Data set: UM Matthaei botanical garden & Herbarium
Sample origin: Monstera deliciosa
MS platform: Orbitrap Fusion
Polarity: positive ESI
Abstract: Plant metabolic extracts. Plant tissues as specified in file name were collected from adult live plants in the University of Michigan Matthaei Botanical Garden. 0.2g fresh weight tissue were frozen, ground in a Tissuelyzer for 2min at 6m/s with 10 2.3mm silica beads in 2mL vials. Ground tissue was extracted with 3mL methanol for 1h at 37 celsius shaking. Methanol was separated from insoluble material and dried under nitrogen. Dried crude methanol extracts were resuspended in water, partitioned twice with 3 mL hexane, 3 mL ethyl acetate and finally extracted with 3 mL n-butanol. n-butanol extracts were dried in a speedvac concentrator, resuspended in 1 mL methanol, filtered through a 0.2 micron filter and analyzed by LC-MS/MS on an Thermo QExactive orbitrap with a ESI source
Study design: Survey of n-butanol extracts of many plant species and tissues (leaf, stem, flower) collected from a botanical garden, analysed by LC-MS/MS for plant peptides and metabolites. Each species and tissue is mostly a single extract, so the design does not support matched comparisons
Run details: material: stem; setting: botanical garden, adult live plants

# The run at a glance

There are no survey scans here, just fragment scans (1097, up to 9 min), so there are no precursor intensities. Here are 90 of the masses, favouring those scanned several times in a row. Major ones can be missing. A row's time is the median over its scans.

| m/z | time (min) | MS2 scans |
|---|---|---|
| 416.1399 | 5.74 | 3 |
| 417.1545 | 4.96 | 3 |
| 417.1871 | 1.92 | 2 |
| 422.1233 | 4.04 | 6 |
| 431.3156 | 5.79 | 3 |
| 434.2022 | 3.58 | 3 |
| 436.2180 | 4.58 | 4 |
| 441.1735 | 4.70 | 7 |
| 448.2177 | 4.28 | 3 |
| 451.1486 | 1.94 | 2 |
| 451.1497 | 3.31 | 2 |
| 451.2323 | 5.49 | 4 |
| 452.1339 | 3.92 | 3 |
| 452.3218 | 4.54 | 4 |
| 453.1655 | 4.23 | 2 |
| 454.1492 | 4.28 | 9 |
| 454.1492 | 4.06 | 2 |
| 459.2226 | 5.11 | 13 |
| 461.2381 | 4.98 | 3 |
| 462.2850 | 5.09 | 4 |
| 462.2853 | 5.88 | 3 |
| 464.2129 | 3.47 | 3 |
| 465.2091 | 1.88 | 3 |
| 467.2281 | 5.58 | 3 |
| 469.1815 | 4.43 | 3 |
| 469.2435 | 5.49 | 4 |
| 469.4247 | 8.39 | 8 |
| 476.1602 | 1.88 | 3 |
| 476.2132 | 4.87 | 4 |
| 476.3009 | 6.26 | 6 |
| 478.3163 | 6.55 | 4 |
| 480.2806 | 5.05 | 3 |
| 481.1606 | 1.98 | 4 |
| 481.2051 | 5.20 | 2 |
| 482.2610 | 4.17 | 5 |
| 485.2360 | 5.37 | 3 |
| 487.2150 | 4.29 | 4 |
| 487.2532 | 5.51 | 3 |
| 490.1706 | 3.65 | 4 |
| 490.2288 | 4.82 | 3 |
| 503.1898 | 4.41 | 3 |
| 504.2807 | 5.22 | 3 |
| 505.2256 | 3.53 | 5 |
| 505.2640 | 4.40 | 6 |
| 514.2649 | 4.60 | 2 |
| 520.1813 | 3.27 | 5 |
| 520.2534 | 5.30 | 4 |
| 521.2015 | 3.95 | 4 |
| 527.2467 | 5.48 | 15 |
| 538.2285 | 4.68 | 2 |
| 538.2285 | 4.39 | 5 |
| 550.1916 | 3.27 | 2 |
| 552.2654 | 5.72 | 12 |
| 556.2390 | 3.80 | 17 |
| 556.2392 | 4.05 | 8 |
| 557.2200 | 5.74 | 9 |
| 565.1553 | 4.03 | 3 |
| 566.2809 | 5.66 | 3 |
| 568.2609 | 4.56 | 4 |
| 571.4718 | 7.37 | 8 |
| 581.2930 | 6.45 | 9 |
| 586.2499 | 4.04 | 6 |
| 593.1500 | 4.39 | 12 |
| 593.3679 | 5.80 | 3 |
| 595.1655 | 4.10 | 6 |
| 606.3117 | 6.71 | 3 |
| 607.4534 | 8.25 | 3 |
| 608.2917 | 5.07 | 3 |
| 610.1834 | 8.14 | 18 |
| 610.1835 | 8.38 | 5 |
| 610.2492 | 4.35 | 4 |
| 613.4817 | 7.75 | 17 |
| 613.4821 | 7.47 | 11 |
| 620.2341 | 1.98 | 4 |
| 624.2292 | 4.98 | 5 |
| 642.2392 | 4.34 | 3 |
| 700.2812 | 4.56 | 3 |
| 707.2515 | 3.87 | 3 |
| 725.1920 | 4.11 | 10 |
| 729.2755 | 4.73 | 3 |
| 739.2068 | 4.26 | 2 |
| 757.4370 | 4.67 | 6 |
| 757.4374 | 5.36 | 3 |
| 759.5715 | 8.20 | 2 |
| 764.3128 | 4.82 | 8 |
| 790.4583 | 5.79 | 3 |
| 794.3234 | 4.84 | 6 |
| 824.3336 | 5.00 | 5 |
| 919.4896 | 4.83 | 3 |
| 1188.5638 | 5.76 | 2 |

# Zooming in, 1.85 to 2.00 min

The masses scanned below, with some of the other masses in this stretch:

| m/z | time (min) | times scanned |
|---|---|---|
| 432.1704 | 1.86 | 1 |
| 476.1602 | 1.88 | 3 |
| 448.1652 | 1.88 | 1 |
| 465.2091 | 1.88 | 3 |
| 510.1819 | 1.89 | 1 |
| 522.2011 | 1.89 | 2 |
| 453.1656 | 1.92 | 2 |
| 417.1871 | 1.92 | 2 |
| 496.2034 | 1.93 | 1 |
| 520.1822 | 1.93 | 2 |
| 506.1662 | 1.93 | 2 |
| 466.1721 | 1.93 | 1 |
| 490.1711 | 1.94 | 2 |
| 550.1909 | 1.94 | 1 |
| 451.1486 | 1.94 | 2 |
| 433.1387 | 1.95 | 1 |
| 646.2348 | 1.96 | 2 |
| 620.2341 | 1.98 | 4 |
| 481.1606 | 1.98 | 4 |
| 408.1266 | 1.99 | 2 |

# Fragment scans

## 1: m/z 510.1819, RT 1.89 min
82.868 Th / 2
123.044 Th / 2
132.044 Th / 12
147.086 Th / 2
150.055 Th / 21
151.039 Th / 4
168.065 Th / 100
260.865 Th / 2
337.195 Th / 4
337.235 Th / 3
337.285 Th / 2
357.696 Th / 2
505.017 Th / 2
The ion is C20H32NO14+. Confidence 0.90.
Peak assignments: m/z 132.044 C8H6NO+ | m/z 150.055 C8H8NO2+ | m/z 168.065 C8H10NO3+
Possible structures for C20H31NO14 [M+H]+ (probability): Dide-O-methyl-4-O-glucopyranosylsimmondsin, N#CC=C1C(OC2OC(CO)C(O)C(O)C2O)CC(OC2OC(CO)C(O)C(O)C2O)C(O)C1O 0.25 | N#CC=C1C(OC2OC(CO)C(O)C(O)C2O)CC(O)C(OC2OC(CO)C(O)C(O)C2O)C1O 0.10 | not listed 0.65

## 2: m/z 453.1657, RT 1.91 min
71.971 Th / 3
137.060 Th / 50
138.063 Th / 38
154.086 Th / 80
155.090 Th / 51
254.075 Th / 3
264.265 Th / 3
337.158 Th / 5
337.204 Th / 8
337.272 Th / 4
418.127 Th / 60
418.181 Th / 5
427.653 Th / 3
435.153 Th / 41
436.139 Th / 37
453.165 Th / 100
Mass differences fit NH3 to 436.139, H2O + NH3 to 418.127. Low-mass fragments fit 154.086 C8H12NO2+. Ranked ion formulas (unconfirmed): C16H29N4O9S+ 0.32. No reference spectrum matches.

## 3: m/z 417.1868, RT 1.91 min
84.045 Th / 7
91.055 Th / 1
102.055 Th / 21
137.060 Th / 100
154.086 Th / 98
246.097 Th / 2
Best ion formula, uncertain: C18H29N2O9+. This ion alone may not settle the call. Confidence 0.71.
Peak assignments: m/z 84.045 C4H6NO+ | m/z 102.055 C4H8NO2+ | m/z 137.060 C8H9O2+ | m/z 154.086 C8H12NO2+

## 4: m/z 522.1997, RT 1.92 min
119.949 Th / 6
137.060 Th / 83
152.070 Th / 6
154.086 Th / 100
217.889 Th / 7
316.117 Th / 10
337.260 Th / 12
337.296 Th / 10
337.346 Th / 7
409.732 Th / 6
Best ion formula, uncertain: C25H32NO11+. A better scan would help confirm this. Confidence 0.61.
Peak assignments: m/z 137.060 C8H9O2+ | m/z 152.070 C8H10NO2+ | m/z 154.086 C8H12NO2+ | m/z 316.117 C17H18NO5+
Possible structures for C25H31NO11 [M+H]+ (probability): COc1cc(C(=O)OCC2OC(Oc3ccc(CCNC(C)=O)cc3)C(O)C(O)C2O)cc(OC)c1O (in silico) 0.10 | not listed 0.90

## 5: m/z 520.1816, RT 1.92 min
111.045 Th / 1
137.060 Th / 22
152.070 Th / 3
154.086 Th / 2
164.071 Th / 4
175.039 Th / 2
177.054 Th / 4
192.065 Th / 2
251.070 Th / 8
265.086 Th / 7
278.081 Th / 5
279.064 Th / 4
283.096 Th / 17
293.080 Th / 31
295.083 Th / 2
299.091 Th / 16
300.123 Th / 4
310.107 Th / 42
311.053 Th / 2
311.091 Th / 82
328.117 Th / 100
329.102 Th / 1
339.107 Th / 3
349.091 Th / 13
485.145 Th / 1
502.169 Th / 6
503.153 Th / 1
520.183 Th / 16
Ion C25H30NO11+, likely [M+H]+ of C25H29NO11; structure open. Confidence 0.86.
Peak assignments: m/z 137.060 C8H9O2+ | m/z 164.071 C9H10NO2+ | m/z 251.070 C16H11O3+ | m/z 265.086 C17H13O3+ | m/z 278.081 C17H12NO3+ | m/z 283.096 C17H15O4+ | m/z 293.080 C18H13O4+ | m/z 299.091 C17H15O5+ | m/z 300.123 C17H18NO4+ | m/z 310.107 C18H16NO4+ | m/z 311.091 C18H15O5+ | m/z 328.117 C18H18NO5+ | m/z 349.091 C17H17O8+ | m/z 502.169 C25H28NO10+ | m/z 520.183 C25H30NO11+ precursor

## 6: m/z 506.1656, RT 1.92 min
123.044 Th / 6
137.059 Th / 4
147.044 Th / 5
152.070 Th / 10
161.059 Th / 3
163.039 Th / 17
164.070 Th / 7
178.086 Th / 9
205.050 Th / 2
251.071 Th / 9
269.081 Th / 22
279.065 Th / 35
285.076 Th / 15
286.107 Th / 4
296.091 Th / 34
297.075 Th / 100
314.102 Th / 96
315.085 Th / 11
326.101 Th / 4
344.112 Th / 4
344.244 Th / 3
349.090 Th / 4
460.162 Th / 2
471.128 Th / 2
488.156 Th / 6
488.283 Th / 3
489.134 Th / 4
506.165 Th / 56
Best ion formula, uncertain: C24H28NO11+. Confidence 0.78.
Peak assignments: m/z 123.044 C7H7O2+ | m/z 137.059 C8H9O2+ | m/z 147.044 C9H7O2+ | m/z 152.070 C8H10NO2+ | m/z 163.039 C9H7O3+ | m/z 164.070 C9H10NO2+ | m/z 178.086 C10H12NO2+ | m/z 251.071 C16H11O3+ | m/z 269.081 C16H13O4+ | m/z 279.065 C17H11O4+ | m/z 285.076 C16H13O5+ | m/z 286.107 C16H16NO4+ | m/z 296.091 C17H14NO4+ | m/z 297.075 C17H13O5+ | m/z 314.102 C17H16NO5+ | m/z 315.085 C17H15O6+ | m/z 344.112 C18H18NO6+ | m/z 488.156 C24H26NO10+ | m/z 506.165 C24H28NO11+ precursor

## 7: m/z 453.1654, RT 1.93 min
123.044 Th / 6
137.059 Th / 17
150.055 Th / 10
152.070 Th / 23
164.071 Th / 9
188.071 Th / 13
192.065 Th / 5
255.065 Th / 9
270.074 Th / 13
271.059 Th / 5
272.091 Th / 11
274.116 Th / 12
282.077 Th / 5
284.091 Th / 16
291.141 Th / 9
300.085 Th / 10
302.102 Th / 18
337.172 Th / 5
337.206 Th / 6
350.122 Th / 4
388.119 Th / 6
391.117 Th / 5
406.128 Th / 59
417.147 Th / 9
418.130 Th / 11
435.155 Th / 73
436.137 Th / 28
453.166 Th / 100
Best ion formula, uncertain: C24H25N2O7+. Confidence 0.59.
Peak assignments: m/z 123.044 C7H7O2+ | m/z 137.059 C8H9O2+ | m/z 150.055 C8H8NO2+ | m/z 152.070 C8H10NO2+ | m/z 164.071 C9H10NO2+ | m/z 188.071 C11H10NO2+ | m/z 192.065 C10H10NO3+ | m/z 255.065 C15H11O4+ | m/z 270.074 C12H14O7+• | m/z 271.059 C15H11O5+ | m/z 272.091 C15H14NO4+ | m/z 274.116 C11H18N2O6+• | m/z 282.077 C16H12NO4+ | m/z 284.091 C16H14NO4+ | m/z 302.102 C16H16NO5+ | m/z 350.122 C17H20NO7+ | m/z 388.119 C23H18NO5+ | m/z 391.117 C23H19O6+ | m/z 406.128 C23H20NO6+ | m/z 418.130 C24H20NO6+ | m/z 435.155 C24H23N2O6+ | m/z 436.137 C24H22NO7+ | m/z 453.166 C24H25N2O7+ precursor

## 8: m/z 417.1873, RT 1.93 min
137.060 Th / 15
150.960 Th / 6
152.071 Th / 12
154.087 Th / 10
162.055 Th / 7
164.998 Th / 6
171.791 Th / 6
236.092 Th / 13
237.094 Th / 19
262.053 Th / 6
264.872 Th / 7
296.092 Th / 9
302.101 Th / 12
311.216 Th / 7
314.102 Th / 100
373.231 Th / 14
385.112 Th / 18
Best ion formula, uncertain: C18H29N2O9+. This ion alone may not settle the call. Confidence 0.55.
Peak assignments: m/z 137.060 C8H9O2+ | m/z 152.071 C8H10NO2+ | m/z 154.087 C8H12NO2+ | m/z 162.055 C9H8NO2+ | m/z 236.092 C12H14NO4+ | m/z 302.101 C13H18O8+• | m/z 314.102 C17H16NO5+

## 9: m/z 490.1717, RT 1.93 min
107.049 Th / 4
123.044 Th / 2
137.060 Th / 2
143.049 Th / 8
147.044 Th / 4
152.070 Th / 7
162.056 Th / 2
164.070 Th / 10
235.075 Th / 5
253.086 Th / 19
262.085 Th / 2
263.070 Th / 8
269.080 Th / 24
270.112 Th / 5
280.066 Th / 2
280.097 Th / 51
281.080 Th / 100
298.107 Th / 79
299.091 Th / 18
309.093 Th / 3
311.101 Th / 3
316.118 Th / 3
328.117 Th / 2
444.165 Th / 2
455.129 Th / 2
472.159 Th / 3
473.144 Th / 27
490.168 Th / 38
The ion is C24H28NO10+. Confidence 0.94.
Peak assignments: m/z 107.049 C7H7O+ | m/z 143.049 C10H7O+ | m/z 152.070 C8H10NO2+ | m/z 164.070 C9H10NO2+ | m/z 235.075 C16H11O2+ | m/z 253.086 C16H13O3+ | m/z 263.070 C17H11O3+ | m/z 269.080 C16H13O4+ | m/z 270.112 C16H16NO3+ | m/z 280.097 C17H14NO3+ | m/z 281.080 C17H13O4+ | m/z 298.107 C17H16NO4+ | m/z 299.091 C17H15O5+ | m/z 473.144 C24H25O10+ | m/z 490.168 C24H28NO10+ precursor

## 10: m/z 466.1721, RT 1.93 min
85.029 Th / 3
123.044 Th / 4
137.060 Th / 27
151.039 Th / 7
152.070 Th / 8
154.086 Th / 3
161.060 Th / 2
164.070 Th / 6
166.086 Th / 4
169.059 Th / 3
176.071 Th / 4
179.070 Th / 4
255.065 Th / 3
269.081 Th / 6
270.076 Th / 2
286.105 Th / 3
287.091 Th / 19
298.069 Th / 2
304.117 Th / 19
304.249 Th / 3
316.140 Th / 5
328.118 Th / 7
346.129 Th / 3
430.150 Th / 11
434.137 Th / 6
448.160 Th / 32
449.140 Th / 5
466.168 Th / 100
Best ion formula, uncertain: C22H28NO10+. Confidence 0.65.
Peak assignments: m/z 85.029 C4H5O2+ | m/z 123.044 C7H7O2+ | m/z 137.060 C8H9O2+ | m/z 151.039 C8H7O3+ | m/z 152.070 C8H10NO2+ | m/z 154.086 C8H12NO2+ | m/z 161.060 C10H9O2+ | m/z 164.070 C9H10NO2+ | m/z 166.086 C9H12NO2+ | m/z 176.071 C10H10NO2+ | m/z 179.070 C10H11O3+ | m/z 255.065 C15H11O4+ | m/z 269.081 C16H13O4+ | m/z 270.076 C15H12NO4+ | m/z 287.091 C16H15O5+ | m/z 304.117 C16H18NO5+ | m/z 316.140 C14H22NO7+ | m/z 328.118 C18H18NO5+ | m/z 346.129 C18H20NO6+ | m/z 430.150 C22H24NO8+ | m/z 448.160 C22H26NO9+ | m/z 466.168 C22H28NO10+ precursor

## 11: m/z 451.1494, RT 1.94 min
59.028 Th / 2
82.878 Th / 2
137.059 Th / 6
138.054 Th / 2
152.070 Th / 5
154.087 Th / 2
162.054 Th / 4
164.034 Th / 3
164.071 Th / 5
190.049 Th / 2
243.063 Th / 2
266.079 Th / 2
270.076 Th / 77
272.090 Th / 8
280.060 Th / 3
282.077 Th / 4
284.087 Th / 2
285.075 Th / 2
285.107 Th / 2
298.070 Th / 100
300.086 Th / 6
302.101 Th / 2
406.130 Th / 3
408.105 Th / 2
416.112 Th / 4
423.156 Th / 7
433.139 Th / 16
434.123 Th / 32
Mass differences fit NH3 to 434.123, H2O to 433.139. Ranked ion formulas (unconfirmed): C16H27N4O9S+ 0.73. Assuming C16H27N4O9S+: peaks explained: 434.123 C16H24N3O9S+, 433.139 C16H25N4O8S+, 423.156 C15H27N4O8S+, 416.112 C16H22N3O8S+, 300.086 C8H18N3O7S+, 298.070 C8H16N3O7S+, 272.090 C7H18N3O6S+, 164.071 C9H10NO2+, 152.070 C8H10NO2+, 137.059 C8H9O2+. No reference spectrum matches.

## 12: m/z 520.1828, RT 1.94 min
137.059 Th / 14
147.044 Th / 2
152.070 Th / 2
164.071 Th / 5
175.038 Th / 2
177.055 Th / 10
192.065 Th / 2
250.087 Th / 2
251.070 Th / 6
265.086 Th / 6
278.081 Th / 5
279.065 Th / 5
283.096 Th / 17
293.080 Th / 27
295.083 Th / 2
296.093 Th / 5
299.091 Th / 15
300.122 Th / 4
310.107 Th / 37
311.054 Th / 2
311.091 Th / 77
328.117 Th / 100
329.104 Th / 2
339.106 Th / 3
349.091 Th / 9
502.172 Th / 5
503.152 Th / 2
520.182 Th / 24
Ion C25H30NO11+, likely [M+H]+ of C25H29NO11; structure open. Confidence 0.86.
Peak assignments: m/z 137.059 C8H9O2+ | m/z 164.071 C9H10NO2+ | m/z 177.055 C10H9O3+ | m/z 251.070 C16H11O3+ | m/z 265.086 C17H13O3+ | m/z 278.081 C17H12NO3+ | m/z 279.065 C17H11O4+ | m/z 283.096 C17H15O4+ | m/z 293.080 C18H13O4+ | m/z 299.091 C17H15O5+ | m/z 310.107 C18H16NO4+ | m/z 311.091 C18H15O5+ | m/z 328.117 C18H18NO5+ | m/z 349.091 C17H17O8+ | m/z 502.172 C25H28NO10+ | m/z 520.182 C25H30NO11+ precursor

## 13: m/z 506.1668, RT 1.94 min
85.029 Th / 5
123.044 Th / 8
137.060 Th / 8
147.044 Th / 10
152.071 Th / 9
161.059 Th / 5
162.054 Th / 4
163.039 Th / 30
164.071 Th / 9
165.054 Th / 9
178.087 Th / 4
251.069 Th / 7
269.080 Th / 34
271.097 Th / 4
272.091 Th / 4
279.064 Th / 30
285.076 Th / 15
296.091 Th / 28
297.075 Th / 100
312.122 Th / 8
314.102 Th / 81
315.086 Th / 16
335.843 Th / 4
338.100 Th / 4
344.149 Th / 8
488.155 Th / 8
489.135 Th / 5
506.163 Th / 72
Ion C24H28NO11+, likely [M+H]+ of C24H27NO11; structure open. Confidence 0.76.
Peak assignments: m/z 85.029 C4H5O2+ | m/z 123.044 C7H7O2+ | m/z 137.060 C8H9O2+ | m/z 147.044 C9H7O2+ | m/z 152.071 C8H10NO2+ | m/z 161.059 C10H9O2+ | m/z 162.054 C9H8NO2+ | m/z 163.039 C9H7O3+ | m/z 164.071 C9H10NO2+ | m/z 165.054 C9H9O3+ | m/z 251.069 C16H11O3+ | m/z 269.080 C16H13O4+ | m/z 271.097 C16H15O4+ | m/z 272.091 C15H14NO4+ | m/z 279.064 C17H11O4+ | m/z 285.076 C16H13O5+ | m/z 296.091 C17H14NO4+ | m/z 297.075 C17H13O5+ | m/z 312.122 C18H18NO4+ | m/z 314.102 C17H16NO5+ | m/z 315.086 C17H15O6+ | m/z 344.149 C19H22NO5+ | m/z 488.155 C24H26NO10+ | m/z 506.163 C24H28NO11+ precursor

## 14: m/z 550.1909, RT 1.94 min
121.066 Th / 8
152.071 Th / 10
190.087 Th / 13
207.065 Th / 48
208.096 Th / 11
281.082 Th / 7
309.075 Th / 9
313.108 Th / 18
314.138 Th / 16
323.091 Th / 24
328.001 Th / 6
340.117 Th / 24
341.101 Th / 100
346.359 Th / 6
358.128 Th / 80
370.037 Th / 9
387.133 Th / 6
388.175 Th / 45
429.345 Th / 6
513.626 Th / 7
Best ion formula, uncertain: C26H32NO12+. Confidence 0.79.
Peak assignments: m/z 152.071 C8H10NO2+ | m/z 190.087 C11H12NO2+ | m/z 207.065 C11H11O4+ | m/z 208.096 C11H14NO3+ | m/z 309.075 C18H13O5+ | m/z 313.108 C18H17O5+ | m/z 314.138 C18H20NO4+ | m/z 323.091 C19H15O5+ | m/z 340.117 C19H18NO5+ | m/z 341.101 C19H17O6+ | m/z 358.128 C19H20NO6+ | m/z 388.175 C21H26NO6+

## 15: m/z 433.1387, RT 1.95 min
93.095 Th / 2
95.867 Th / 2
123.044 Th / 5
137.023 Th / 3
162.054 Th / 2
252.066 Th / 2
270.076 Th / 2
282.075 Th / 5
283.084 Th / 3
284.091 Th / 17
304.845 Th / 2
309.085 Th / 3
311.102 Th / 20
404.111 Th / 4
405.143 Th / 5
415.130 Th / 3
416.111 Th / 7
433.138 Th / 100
Mass differences fit NH3 to 416.111, CO to 405.143. Ranked ion formulas (unconfirmed): C16H25N4O8S+ 0.72. Assuming C16H25N4O8S+: peaks explained: 416.111 C16H22N3O8S+, 415.130 C16H23N4O7S+, 405.143 C15H25N4O7S+, 404.111 C15H22N3O8S+, 311.102 C9H19N4O6S+, 284.091 C8H18N3O6S+, 283.084 C10H19O7S+, 282.075 C8H16N3O6S+, 162.054 C9H8NO2+, 137.023 C7H5O3+, 123.044 C7H7O2+. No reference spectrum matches.

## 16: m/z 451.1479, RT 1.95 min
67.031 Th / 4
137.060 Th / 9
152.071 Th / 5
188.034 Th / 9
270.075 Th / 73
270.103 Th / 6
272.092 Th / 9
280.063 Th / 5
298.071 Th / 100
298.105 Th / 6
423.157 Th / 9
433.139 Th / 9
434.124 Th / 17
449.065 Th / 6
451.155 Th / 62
Ranked ion formulas (unconfirmed): C16H27N4O9S+ 0.22. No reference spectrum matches.

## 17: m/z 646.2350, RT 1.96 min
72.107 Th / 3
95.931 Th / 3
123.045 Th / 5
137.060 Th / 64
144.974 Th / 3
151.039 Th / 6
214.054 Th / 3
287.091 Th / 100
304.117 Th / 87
Best ion formula, uncertain: C28H40NO16+. Confidence 0.73.
Peak assignments: m/z 123.045 C7H7O2+ | m/z 137.060 C8H9O2+ | m/z 151.039 C8H7O3+ | m/z 287.091 C16H15O5+ | m/z 304.117 C16H18NO5+

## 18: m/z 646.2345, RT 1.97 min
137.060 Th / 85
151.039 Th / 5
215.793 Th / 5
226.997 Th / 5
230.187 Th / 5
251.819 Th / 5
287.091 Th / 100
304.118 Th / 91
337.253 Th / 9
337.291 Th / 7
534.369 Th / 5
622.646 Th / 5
Best ion formula, uncertain: C28H40NO16+. Confidence 0.73.
Peak assignments: m/z 137.060 C8H9O2+ | m/z 151.039 C8H7O3+ | m/z 287.091 C16H15O5+ | m/z 304.118 C16H18NO5+ | m/z 337.253 C24H33O+

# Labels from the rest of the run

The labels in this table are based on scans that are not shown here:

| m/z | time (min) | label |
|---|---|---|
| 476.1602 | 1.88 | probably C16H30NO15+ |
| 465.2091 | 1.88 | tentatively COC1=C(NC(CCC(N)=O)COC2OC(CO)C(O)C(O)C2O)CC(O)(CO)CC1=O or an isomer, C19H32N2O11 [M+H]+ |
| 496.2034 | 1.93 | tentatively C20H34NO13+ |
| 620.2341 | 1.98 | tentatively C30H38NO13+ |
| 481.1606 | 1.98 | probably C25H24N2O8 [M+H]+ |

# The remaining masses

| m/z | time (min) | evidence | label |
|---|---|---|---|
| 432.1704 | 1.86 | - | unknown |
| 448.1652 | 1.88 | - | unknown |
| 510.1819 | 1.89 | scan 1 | C20H32NO14+ |
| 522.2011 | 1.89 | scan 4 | tentatively C25H32NO11+ |
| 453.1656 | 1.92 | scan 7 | tentatively C24H25N2O7+ |
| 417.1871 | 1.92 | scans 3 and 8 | tentatively C18H29N2O9+ |
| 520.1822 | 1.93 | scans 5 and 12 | probably C25H29NO11 [M+H]+ |
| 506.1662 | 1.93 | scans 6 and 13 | probably C24H27NO11 [M+H]+ |
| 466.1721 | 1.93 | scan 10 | tentatively C22H28NO10+ |
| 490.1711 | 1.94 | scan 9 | C24H28NO10+ |
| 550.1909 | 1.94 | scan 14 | tentatively C26H32NO12+ |
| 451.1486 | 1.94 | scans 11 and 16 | unknown |
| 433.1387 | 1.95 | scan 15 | unknown |
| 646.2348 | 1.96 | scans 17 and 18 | tentatively C28H40NO16+ |
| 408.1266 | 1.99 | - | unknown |